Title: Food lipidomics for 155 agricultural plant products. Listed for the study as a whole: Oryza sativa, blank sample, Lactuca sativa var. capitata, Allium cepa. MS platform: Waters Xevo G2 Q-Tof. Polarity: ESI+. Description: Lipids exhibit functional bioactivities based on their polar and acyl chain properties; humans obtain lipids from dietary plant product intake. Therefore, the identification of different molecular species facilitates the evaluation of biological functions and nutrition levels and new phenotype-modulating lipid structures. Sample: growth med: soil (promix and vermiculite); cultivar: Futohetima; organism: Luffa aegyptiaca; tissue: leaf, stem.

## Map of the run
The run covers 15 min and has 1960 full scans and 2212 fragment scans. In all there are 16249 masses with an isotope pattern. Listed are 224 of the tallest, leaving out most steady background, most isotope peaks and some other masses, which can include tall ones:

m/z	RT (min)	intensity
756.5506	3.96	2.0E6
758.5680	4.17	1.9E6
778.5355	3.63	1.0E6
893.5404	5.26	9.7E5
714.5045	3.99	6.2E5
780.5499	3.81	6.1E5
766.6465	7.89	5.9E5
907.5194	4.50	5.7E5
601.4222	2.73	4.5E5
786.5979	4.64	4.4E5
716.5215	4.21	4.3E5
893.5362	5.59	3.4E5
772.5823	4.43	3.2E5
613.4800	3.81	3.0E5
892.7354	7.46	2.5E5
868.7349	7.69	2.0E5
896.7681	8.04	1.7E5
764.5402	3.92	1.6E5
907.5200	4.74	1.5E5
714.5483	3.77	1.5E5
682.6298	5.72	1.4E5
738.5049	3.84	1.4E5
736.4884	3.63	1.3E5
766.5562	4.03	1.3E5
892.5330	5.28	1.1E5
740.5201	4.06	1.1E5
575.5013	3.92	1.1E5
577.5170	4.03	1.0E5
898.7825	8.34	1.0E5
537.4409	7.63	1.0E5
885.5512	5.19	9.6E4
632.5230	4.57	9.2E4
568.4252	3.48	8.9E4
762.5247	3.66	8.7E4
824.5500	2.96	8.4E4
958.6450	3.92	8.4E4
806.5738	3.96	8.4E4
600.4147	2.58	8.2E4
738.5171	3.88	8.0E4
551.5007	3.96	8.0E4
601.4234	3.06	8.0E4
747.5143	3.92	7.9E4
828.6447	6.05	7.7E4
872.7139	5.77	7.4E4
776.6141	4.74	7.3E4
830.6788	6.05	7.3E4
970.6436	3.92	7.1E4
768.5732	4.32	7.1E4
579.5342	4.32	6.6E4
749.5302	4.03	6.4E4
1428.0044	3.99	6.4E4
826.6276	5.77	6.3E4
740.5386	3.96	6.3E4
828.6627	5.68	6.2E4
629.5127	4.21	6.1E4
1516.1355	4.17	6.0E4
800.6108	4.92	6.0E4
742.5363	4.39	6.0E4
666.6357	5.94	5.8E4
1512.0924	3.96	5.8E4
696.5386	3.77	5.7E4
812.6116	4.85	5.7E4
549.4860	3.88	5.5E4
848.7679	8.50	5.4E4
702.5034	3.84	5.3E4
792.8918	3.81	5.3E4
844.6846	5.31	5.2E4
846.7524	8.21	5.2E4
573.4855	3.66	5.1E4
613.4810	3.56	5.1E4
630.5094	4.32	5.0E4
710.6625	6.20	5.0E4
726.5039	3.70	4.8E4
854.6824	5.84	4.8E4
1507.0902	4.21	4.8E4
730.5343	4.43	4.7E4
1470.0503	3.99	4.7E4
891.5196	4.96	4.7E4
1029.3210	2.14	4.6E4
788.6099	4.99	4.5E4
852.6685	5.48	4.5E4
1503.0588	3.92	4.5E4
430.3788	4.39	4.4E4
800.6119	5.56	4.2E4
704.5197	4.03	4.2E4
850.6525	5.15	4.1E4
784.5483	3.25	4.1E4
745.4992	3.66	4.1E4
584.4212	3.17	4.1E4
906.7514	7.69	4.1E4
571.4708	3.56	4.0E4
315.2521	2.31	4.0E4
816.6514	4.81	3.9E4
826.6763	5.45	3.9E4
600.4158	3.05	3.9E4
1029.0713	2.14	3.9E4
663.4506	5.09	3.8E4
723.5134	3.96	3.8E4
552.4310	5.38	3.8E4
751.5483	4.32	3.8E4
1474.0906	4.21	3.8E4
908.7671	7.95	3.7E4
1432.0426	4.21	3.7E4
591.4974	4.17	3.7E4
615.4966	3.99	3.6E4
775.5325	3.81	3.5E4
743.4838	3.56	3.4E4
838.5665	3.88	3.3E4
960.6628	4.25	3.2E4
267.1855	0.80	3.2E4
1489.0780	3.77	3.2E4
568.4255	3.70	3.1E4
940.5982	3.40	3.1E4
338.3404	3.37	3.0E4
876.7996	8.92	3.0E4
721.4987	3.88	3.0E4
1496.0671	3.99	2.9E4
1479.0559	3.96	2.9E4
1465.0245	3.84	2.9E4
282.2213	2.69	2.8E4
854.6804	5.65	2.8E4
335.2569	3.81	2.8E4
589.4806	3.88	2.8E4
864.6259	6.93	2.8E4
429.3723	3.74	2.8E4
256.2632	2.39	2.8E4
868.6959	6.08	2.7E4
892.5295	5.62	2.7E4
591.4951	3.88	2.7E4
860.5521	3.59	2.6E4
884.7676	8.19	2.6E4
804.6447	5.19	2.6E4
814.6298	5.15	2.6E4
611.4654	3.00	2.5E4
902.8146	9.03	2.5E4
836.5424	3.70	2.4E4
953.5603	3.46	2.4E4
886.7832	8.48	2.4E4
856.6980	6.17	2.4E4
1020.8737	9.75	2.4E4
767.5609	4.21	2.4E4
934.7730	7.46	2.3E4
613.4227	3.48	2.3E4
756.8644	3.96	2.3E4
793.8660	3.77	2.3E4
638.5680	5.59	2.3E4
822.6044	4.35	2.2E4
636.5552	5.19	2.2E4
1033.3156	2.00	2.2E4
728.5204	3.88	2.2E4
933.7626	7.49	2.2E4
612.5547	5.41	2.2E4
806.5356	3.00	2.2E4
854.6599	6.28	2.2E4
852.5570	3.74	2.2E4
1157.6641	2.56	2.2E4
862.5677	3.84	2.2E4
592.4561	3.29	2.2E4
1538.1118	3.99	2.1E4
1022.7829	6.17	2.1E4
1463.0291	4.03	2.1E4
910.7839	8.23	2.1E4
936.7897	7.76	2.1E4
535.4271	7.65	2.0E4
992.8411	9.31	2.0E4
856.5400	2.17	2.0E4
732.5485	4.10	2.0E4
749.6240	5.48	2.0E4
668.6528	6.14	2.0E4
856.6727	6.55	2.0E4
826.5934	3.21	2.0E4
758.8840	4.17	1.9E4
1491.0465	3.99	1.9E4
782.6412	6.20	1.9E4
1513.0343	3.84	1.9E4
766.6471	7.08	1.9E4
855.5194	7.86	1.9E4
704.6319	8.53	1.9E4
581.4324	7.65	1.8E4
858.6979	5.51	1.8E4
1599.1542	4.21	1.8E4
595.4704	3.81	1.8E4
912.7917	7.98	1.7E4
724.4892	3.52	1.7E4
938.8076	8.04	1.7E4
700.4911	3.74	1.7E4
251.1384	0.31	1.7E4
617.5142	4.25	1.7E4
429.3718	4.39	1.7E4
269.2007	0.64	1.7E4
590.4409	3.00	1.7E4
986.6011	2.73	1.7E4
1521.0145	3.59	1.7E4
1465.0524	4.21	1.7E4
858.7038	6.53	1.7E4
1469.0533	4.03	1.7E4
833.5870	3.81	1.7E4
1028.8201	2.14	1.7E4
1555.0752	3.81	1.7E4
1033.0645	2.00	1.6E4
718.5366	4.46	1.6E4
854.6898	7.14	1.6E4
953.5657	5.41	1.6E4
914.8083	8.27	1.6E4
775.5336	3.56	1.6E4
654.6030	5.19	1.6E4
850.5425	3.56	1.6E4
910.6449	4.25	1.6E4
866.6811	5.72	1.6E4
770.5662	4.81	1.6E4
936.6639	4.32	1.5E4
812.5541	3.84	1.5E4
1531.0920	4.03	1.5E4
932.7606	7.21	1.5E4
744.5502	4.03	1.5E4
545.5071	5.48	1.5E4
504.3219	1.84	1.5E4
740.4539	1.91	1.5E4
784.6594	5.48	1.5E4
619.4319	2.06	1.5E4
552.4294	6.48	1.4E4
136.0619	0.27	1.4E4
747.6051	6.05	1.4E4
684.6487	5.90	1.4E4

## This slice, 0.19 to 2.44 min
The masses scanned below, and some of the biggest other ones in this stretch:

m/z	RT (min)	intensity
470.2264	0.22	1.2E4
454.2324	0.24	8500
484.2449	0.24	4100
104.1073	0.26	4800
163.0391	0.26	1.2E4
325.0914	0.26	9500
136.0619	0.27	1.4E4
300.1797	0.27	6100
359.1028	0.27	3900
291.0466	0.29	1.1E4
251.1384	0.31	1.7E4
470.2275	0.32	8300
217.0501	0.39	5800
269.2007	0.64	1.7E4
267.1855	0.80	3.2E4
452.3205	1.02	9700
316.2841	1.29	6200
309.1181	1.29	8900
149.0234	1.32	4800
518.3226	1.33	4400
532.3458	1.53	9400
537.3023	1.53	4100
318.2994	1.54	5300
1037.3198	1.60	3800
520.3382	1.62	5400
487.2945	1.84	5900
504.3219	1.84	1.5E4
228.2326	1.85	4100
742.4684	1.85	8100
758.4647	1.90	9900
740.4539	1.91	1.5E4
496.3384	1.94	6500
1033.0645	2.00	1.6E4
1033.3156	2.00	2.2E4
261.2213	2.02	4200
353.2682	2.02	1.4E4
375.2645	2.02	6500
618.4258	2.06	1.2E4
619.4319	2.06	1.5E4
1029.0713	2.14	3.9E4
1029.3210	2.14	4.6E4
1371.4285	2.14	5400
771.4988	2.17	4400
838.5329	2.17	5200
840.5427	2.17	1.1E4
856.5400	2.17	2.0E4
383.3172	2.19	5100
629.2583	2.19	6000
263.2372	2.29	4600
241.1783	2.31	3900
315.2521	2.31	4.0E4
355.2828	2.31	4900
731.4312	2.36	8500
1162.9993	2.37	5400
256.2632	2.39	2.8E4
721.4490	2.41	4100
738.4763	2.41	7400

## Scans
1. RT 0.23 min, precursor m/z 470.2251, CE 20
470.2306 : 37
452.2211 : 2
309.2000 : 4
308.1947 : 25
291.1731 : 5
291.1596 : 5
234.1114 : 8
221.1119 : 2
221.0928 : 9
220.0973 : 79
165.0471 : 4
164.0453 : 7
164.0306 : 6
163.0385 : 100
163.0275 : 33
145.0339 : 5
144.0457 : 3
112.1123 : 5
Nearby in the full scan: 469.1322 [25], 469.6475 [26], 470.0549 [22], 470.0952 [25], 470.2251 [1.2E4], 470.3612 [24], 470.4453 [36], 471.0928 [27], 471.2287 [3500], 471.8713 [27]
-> Di-caffeoyl-spermidine, O=C(C=Cc1ccc(O)c(O)c1)NCCCCNCCCNC(=O)C=Cc1ccc(O)c(O)c1 or a close isomer (C25H31N3O6, [M+H]+).
Chance of each structure for C25H31N3O6 [M+H]+:
- 0.42 Di-caffeoyl-spermidine, O=C(C=Cc1ccc(O)c(O)c1)NCCCCNCCCNC(=O)C=Cc1ccc(O)c(O)c1
- 0.15 NCCCCN(CCCNC(=O)C=Cc1ccc(O)c(O)c1)C(=O)C=Cc1ccc(O)c(O)c1
- 0.04 NCCCN(CCCCNC(=O)C=Cc1ccc(O)c(O)c1)C(=O)C=Cc1ccc(O)c(O)c1
- 0.39 none of these
Assigned peaks:
- m/z 112.1123 C7H14N+
- m/z 163.0385 C9H7O3+
- m/z 164.0453 C7H6N3O2+
- m/z 220.0973 C12H14NO3+
- m/z 221.0928 C11H13N2O3+
- m/z 234.1114 C13H16NO3+
- m/z 291.1596 C17H23O4+
- m/z 470.2306 C25H32N3O6+ (precursor)

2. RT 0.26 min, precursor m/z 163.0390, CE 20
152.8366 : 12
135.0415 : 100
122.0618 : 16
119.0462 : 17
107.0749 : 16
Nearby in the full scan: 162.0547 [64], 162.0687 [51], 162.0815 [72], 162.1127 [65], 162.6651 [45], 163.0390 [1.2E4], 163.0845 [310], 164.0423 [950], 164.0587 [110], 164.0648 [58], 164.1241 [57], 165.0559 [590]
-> Ion formula C9H7O3+; adduct and structure open. This ion alone may not settle the call.

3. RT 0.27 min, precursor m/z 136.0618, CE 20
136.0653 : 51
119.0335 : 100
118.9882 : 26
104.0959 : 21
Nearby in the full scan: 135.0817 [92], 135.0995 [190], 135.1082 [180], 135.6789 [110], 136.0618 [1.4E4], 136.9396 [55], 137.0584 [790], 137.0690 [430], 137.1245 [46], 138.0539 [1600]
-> Tentative composition C5H6N5+.

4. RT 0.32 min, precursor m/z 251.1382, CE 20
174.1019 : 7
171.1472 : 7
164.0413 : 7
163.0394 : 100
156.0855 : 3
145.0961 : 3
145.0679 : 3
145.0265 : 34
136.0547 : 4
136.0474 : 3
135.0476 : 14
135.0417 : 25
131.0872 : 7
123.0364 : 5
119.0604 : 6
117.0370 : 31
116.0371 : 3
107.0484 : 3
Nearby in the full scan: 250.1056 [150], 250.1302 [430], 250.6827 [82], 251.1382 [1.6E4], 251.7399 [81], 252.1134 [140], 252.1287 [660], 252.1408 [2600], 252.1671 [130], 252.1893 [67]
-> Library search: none. No formula scored well. By mass alone: 174.1019 C10H12N3+, 119.0604 C7H7N2+.

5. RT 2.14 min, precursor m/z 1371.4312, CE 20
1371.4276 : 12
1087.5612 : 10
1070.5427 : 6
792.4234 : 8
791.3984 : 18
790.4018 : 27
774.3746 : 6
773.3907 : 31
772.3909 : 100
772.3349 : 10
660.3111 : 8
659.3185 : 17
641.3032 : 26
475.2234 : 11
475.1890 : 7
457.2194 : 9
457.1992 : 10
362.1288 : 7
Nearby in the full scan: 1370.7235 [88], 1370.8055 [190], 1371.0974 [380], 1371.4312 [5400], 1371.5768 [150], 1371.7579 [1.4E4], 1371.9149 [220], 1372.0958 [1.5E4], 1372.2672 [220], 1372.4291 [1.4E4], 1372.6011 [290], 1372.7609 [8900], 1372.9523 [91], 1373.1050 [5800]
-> Likely multiply charged ion. This ion alone may not settle the call. The spectrum may be mixed.

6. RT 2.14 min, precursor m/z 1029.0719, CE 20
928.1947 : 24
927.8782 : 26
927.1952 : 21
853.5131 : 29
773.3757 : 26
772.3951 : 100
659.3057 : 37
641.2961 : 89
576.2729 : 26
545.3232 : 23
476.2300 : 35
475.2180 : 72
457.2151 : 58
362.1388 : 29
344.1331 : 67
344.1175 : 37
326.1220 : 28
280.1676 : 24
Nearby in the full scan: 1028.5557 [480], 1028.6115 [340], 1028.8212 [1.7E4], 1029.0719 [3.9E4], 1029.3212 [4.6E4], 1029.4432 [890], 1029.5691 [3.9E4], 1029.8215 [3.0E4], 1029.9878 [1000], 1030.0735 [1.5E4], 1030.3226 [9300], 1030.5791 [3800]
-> Likely multiply charged ion. This ion alone may not settle the call. The spectrum may be mixed.

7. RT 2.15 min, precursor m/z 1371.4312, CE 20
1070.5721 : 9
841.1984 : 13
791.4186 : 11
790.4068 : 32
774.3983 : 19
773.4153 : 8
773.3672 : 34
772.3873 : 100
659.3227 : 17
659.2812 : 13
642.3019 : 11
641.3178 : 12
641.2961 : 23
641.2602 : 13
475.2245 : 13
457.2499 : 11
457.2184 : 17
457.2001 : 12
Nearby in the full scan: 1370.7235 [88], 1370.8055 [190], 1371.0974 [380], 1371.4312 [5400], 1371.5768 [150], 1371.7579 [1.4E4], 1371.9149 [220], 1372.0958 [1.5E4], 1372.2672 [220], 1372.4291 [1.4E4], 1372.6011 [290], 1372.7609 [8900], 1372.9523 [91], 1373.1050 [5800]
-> Likely multiply charged ion. This ion alone may not settle the call. The spectrum may be mixed.

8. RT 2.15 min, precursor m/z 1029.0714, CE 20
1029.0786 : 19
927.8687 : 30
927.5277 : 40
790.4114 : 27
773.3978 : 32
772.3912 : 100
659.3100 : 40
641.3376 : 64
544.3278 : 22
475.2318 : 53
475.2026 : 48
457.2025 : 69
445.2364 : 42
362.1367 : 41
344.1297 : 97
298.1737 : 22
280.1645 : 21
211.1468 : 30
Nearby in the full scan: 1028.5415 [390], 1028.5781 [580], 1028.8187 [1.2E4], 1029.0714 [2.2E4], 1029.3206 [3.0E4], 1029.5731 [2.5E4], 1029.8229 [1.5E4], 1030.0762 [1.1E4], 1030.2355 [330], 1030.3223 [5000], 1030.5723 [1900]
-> Likely multiply charged ion. This ion alone may not settle the call. The spectrum may be mixed.

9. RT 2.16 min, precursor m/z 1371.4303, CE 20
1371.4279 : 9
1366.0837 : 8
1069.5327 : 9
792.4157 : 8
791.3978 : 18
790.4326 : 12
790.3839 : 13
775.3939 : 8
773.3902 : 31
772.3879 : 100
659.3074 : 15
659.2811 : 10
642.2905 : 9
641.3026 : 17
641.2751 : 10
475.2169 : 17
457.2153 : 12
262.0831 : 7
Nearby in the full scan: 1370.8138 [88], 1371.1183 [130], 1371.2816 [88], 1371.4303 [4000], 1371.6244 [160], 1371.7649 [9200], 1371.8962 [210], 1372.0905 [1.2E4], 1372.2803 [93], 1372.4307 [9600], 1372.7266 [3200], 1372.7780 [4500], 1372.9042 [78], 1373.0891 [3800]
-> Likely multiply charged ion. This ion alone may not settle the call. The spectrum may be mixed.

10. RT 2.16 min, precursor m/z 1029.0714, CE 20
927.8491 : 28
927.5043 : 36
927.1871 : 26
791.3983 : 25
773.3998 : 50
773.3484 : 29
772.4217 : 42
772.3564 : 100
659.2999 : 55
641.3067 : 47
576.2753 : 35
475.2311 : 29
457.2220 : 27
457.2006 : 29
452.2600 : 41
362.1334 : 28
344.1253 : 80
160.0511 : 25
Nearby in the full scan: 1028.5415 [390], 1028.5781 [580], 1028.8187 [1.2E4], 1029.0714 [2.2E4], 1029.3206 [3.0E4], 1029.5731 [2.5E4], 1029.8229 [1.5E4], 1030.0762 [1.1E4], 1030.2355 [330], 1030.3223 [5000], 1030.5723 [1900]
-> Likely multiply charged ion. This ion alone may not settle the call. The spectrum may be mixed.

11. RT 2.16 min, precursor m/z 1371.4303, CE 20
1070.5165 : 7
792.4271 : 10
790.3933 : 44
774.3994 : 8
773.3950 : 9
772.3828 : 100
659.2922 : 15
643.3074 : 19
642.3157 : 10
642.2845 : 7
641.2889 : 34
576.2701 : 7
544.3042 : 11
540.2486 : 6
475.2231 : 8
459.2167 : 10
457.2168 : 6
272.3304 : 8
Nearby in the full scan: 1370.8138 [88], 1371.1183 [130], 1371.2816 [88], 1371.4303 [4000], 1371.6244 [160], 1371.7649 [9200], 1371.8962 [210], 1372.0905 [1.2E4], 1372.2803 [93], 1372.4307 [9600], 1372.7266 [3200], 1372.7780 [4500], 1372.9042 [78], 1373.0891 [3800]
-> Likely multiply charged ion. This ion alone may not settle the call. The spectrum may be mixed.

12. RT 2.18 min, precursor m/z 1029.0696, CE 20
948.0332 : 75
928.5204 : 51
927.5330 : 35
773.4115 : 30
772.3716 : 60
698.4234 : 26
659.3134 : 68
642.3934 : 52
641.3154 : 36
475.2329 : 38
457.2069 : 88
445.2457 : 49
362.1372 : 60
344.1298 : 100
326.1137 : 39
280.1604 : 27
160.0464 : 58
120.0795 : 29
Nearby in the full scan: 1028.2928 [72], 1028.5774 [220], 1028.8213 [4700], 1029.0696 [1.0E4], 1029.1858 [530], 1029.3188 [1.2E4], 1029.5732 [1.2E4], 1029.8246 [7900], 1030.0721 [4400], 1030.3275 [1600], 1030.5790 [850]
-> Likely multiply charged ion. This ion alone may not settle the call. The spectrum may be mixed.

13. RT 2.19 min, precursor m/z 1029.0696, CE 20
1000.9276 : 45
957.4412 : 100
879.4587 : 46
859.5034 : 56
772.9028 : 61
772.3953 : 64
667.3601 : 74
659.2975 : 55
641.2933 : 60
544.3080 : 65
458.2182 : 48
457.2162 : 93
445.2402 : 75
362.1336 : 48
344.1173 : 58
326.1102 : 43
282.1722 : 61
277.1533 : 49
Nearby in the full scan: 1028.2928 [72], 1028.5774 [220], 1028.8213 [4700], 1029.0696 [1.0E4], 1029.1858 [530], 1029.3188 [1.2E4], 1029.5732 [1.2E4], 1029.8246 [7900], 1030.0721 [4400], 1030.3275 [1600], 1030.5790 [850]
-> Likely multiply charged ion. This ion alone may not settle the call. The spectrum may be mixed.

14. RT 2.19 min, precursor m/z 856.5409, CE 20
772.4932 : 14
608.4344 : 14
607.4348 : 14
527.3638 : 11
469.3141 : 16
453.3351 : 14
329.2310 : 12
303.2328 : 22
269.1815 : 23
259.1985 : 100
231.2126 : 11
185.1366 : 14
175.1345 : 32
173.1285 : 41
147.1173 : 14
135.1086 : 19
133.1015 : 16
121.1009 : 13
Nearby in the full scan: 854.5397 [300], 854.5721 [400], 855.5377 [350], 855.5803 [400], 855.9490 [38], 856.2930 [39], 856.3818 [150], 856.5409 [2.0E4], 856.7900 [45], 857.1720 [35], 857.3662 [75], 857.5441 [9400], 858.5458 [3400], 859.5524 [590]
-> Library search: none. No formula scored well. By mass alone: 147.1173 C11H15+, 133.1015 C10H13+.

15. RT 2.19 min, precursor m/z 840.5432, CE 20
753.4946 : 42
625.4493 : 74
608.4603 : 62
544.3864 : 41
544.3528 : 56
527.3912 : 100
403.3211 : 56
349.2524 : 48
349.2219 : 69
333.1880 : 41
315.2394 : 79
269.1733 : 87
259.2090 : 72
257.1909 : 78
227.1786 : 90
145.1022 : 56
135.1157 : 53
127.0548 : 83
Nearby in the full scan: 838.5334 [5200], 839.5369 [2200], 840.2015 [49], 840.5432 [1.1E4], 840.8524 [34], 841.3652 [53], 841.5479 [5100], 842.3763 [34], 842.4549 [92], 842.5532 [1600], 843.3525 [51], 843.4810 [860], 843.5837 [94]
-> Tentative composition C45H78NO13+.
Assigned peaks:
- m/z 127.0548 C10H7+
- m/z 145.1022 C11H13+
- m/z 227.1786 C17H23+
- m/z 257.1909 C18H25O+
- m/z 269.1733 C15H25O4+
- m/z 349.2219 C17H33O7+
- m/z 349.2524 C25H33O+
- m/z 403.3211 C26H43O3+
- m/z 527.3912 C30H55O7+
- m/z 544.3864 C29H54NO8+
- m/z 625.4493 C32H65O11+

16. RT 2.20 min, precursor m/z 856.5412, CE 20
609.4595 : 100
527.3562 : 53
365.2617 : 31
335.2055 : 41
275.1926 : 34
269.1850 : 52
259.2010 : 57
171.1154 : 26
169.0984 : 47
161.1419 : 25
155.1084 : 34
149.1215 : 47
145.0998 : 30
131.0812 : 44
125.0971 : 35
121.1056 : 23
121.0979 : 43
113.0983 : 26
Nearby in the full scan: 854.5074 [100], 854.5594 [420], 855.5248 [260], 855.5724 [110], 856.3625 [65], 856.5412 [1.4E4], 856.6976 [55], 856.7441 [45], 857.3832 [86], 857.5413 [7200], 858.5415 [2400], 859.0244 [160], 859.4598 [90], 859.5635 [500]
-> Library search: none. No formula scored well. By mass alone: 131.0812 C5H11N2O2+, 125.0971 C8H13O+.

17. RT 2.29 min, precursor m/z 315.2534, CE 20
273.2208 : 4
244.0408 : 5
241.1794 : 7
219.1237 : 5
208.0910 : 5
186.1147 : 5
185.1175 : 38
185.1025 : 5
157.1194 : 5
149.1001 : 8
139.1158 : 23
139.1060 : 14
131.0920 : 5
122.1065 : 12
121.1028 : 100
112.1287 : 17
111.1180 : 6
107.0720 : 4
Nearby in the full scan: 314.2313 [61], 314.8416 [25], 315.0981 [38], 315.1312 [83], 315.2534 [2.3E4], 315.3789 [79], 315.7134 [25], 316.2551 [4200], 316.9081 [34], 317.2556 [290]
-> Ion formula C18H35O4+; adduct and structure open. Some main peaks are unassigned, so the spectrum may be mixed.

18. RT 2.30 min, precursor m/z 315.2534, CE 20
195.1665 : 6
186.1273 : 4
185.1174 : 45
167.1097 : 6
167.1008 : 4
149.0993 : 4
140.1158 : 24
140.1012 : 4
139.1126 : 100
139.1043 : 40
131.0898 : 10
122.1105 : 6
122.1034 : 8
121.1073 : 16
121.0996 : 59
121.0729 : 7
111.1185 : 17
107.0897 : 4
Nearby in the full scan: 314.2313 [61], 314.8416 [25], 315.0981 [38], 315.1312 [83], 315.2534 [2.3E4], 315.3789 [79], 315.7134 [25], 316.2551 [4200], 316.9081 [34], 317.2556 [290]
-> Tentatively Dibutyl sebacate, CCCCOC(=O)CCCCCCCCC(=O)OCCCC (C18H34O4, [M+H]+). Some main peaks are unassigned, so the spectrum may be mixed.

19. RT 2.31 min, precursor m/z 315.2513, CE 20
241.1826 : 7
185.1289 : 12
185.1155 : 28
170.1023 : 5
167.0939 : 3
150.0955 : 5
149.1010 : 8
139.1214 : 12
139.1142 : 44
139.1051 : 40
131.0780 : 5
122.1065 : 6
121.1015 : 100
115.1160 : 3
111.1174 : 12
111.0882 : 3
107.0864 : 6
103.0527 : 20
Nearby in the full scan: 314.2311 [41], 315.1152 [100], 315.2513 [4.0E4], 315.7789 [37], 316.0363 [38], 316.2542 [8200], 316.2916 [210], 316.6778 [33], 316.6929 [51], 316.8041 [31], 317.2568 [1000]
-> [M+H]+ of C18H34O4; a weak lead is Dibutyl sebacate, CCCCOC(=O)CCCCCCCCC(=O)OCCCC or something close to it.

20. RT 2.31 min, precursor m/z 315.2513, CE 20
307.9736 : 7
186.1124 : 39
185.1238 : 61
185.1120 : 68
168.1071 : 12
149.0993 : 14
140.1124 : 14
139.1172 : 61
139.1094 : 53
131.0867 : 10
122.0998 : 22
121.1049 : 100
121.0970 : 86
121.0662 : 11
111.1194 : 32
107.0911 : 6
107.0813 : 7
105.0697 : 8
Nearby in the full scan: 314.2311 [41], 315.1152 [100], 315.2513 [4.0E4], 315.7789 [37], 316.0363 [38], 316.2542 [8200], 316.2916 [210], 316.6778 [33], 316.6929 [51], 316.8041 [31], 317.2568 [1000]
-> Ion formula C18H35O4+; adduct and structure open. This scan alone may not settle the call. Some main peaks are unassigned, so the spectrum may be mixed.

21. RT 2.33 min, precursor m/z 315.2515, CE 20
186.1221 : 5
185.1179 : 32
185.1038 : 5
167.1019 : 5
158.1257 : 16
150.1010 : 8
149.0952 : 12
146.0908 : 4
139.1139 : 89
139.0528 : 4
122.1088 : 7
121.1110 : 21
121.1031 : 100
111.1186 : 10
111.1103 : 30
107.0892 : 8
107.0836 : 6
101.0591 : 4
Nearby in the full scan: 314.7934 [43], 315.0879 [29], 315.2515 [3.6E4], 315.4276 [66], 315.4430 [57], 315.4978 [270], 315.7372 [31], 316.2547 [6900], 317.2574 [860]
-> Ion formula C18H35O4+; adduct and structure open. This scan alone may not settle the call. Some main peaks are unassigned, so the spectrum may be mixed.

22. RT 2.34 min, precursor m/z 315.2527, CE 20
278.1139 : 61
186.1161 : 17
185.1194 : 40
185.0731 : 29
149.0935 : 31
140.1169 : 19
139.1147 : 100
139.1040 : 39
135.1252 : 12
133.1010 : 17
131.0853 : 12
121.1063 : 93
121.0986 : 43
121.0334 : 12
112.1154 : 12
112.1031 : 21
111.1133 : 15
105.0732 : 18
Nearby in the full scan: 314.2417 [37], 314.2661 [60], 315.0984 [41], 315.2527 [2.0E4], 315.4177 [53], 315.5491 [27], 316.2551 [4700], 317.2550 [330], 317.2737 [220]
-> Ion formula C18H35O4+; adduct and structure open. This scan alone may not settle the call. Some main peaks are unassigned, so the spectrum may be mixed.

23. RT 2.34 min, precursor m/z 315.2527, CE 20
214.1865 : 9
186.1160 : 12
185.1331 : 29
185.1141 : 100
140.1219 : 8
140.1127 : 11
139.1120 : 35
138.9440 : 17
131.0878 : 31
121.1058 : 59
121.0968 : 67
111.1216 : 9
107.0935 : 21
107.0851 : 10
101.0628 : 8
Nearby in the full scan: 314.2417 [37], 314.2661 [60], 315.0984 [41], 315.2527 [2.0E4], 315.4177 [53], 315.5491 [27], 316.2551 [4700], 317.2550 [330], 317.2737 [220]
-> Ion formula C18H35O4+; adduct and structure open. This scan alone may not settle the call. Some main peaks are unassigned, so the spectrum may be mixed.

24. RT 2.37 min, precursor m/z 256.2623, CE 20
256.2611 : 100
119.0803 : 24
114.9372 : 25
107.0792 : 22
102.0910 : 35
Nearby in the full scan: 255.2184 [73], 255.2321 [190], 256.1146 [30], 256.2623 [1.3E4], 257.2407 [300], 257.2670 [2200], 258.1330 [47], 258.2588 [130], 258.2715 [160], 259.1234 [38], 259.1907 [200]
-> Tentative composition C16H34NO+.

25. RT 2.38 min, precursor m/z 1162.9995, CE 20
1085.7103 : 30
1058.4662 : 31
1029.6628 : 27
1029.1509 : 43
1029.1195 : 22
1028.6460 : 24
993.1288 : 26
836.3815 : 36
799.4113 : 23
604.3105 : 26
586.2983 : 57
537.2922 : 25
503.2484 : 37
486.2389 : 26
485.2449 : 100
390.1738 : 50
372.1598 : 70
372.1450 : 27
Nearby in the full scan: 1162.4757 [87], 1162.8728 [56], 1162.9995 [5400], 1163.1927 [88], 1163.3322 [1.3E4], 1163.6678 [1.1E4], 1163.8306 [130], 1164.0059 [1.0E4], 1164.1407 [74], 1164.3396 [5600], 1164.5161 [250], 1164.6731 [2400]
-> Likely multiply charged ion. This ion alone may not settle the call. The spectrum may be mixed.

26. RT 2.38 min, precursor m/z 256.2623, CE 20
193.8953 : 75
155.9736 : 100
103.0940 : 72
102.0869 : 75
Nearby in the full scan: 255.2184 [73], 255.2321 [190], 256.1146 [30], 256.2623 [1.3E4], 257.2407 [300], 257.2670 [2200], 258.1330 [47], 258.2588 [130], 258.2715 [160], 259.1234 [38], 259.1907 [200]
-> Tentative composition C16H34NO+. This scan alone may not settle the call.

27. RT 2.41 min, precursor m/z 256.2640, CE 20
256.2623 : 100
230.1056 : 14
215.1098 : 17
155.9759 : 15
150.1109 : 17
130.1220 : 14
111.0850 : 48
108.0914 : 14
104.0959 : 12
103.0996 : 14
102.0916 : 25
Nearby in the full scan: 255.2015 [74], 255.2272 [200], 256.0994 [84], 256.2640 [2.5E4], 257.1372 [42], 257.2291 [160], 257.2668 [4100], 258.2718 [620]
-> Ion formula C16H34NO+; adduct and structure open. This scan alone may not settle the call.

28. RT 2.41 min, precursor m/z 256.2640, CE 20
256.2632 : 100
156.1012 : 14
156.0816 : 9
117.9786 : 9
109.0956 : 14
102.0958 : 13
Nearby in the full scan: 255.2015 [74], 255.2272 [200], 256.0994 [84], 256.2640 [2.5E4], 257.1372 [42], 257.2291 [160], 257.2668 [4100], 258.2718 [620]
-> Tentative composition C16H34NO+. This scan alone may not settle the call.

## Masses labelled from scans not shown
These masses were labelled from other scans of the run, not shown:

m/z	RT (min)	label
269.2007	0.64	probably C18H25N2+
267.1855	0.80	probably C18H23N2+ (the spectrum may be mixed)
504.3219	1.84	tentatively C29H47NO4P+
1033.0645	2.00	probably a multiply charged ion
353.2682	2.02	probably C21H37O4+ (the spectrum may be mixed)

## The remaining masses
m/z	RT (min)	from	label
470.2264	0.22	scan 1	Di-caffeoyl-spermidine or an isomer, C25H31N3O6 [M+H]+
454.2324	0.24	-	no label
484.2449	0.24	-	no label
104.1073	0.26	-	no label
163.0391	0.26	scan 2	probably C9H7O3+
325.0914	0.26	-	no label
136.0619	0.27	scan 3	tentatively C5H6N5+
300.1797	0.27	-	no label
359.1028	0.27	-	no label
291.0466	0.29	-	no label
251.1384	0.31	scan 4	no label
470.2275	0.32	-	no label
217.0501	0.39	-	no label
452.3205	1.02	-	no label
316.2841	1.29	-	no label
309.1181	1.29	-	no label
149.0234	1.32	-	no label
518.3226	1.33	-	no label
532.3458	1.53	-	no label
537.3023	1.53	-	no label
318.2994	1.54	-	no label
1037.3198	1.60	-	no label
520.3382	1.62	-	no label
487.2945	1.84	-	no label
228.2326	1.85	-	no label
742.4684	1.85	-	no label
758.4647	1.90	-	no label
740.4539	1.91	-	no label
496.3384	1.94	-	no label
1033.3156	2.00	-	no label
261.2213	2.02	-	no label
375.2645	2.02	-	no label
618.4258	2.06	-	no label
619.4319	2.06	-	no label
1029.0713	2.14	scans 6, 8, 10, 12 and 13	probably a multiply charged ion
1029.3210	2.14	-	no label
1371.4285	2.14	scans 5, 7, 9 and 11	probably a multiply charged ion
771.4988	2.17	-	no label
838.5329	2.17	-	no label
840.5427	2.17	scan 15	tentatively C45H78NO13+
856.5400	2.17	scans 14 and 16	no label
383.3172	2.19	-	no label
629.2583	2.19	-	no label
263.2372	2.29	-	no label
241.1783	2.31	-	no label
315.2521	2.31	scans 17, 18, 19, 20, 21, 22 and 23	tentatively Dibutyl sebacate, C18H34O4 [M+H]+ (the spectrum may be mixed), usually a lab contaminant
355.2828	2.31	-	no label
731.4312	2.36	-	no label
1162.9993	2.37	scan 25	probably a multiply charged ion
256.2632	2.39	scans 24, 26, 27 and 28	tentatively C16H34NO+
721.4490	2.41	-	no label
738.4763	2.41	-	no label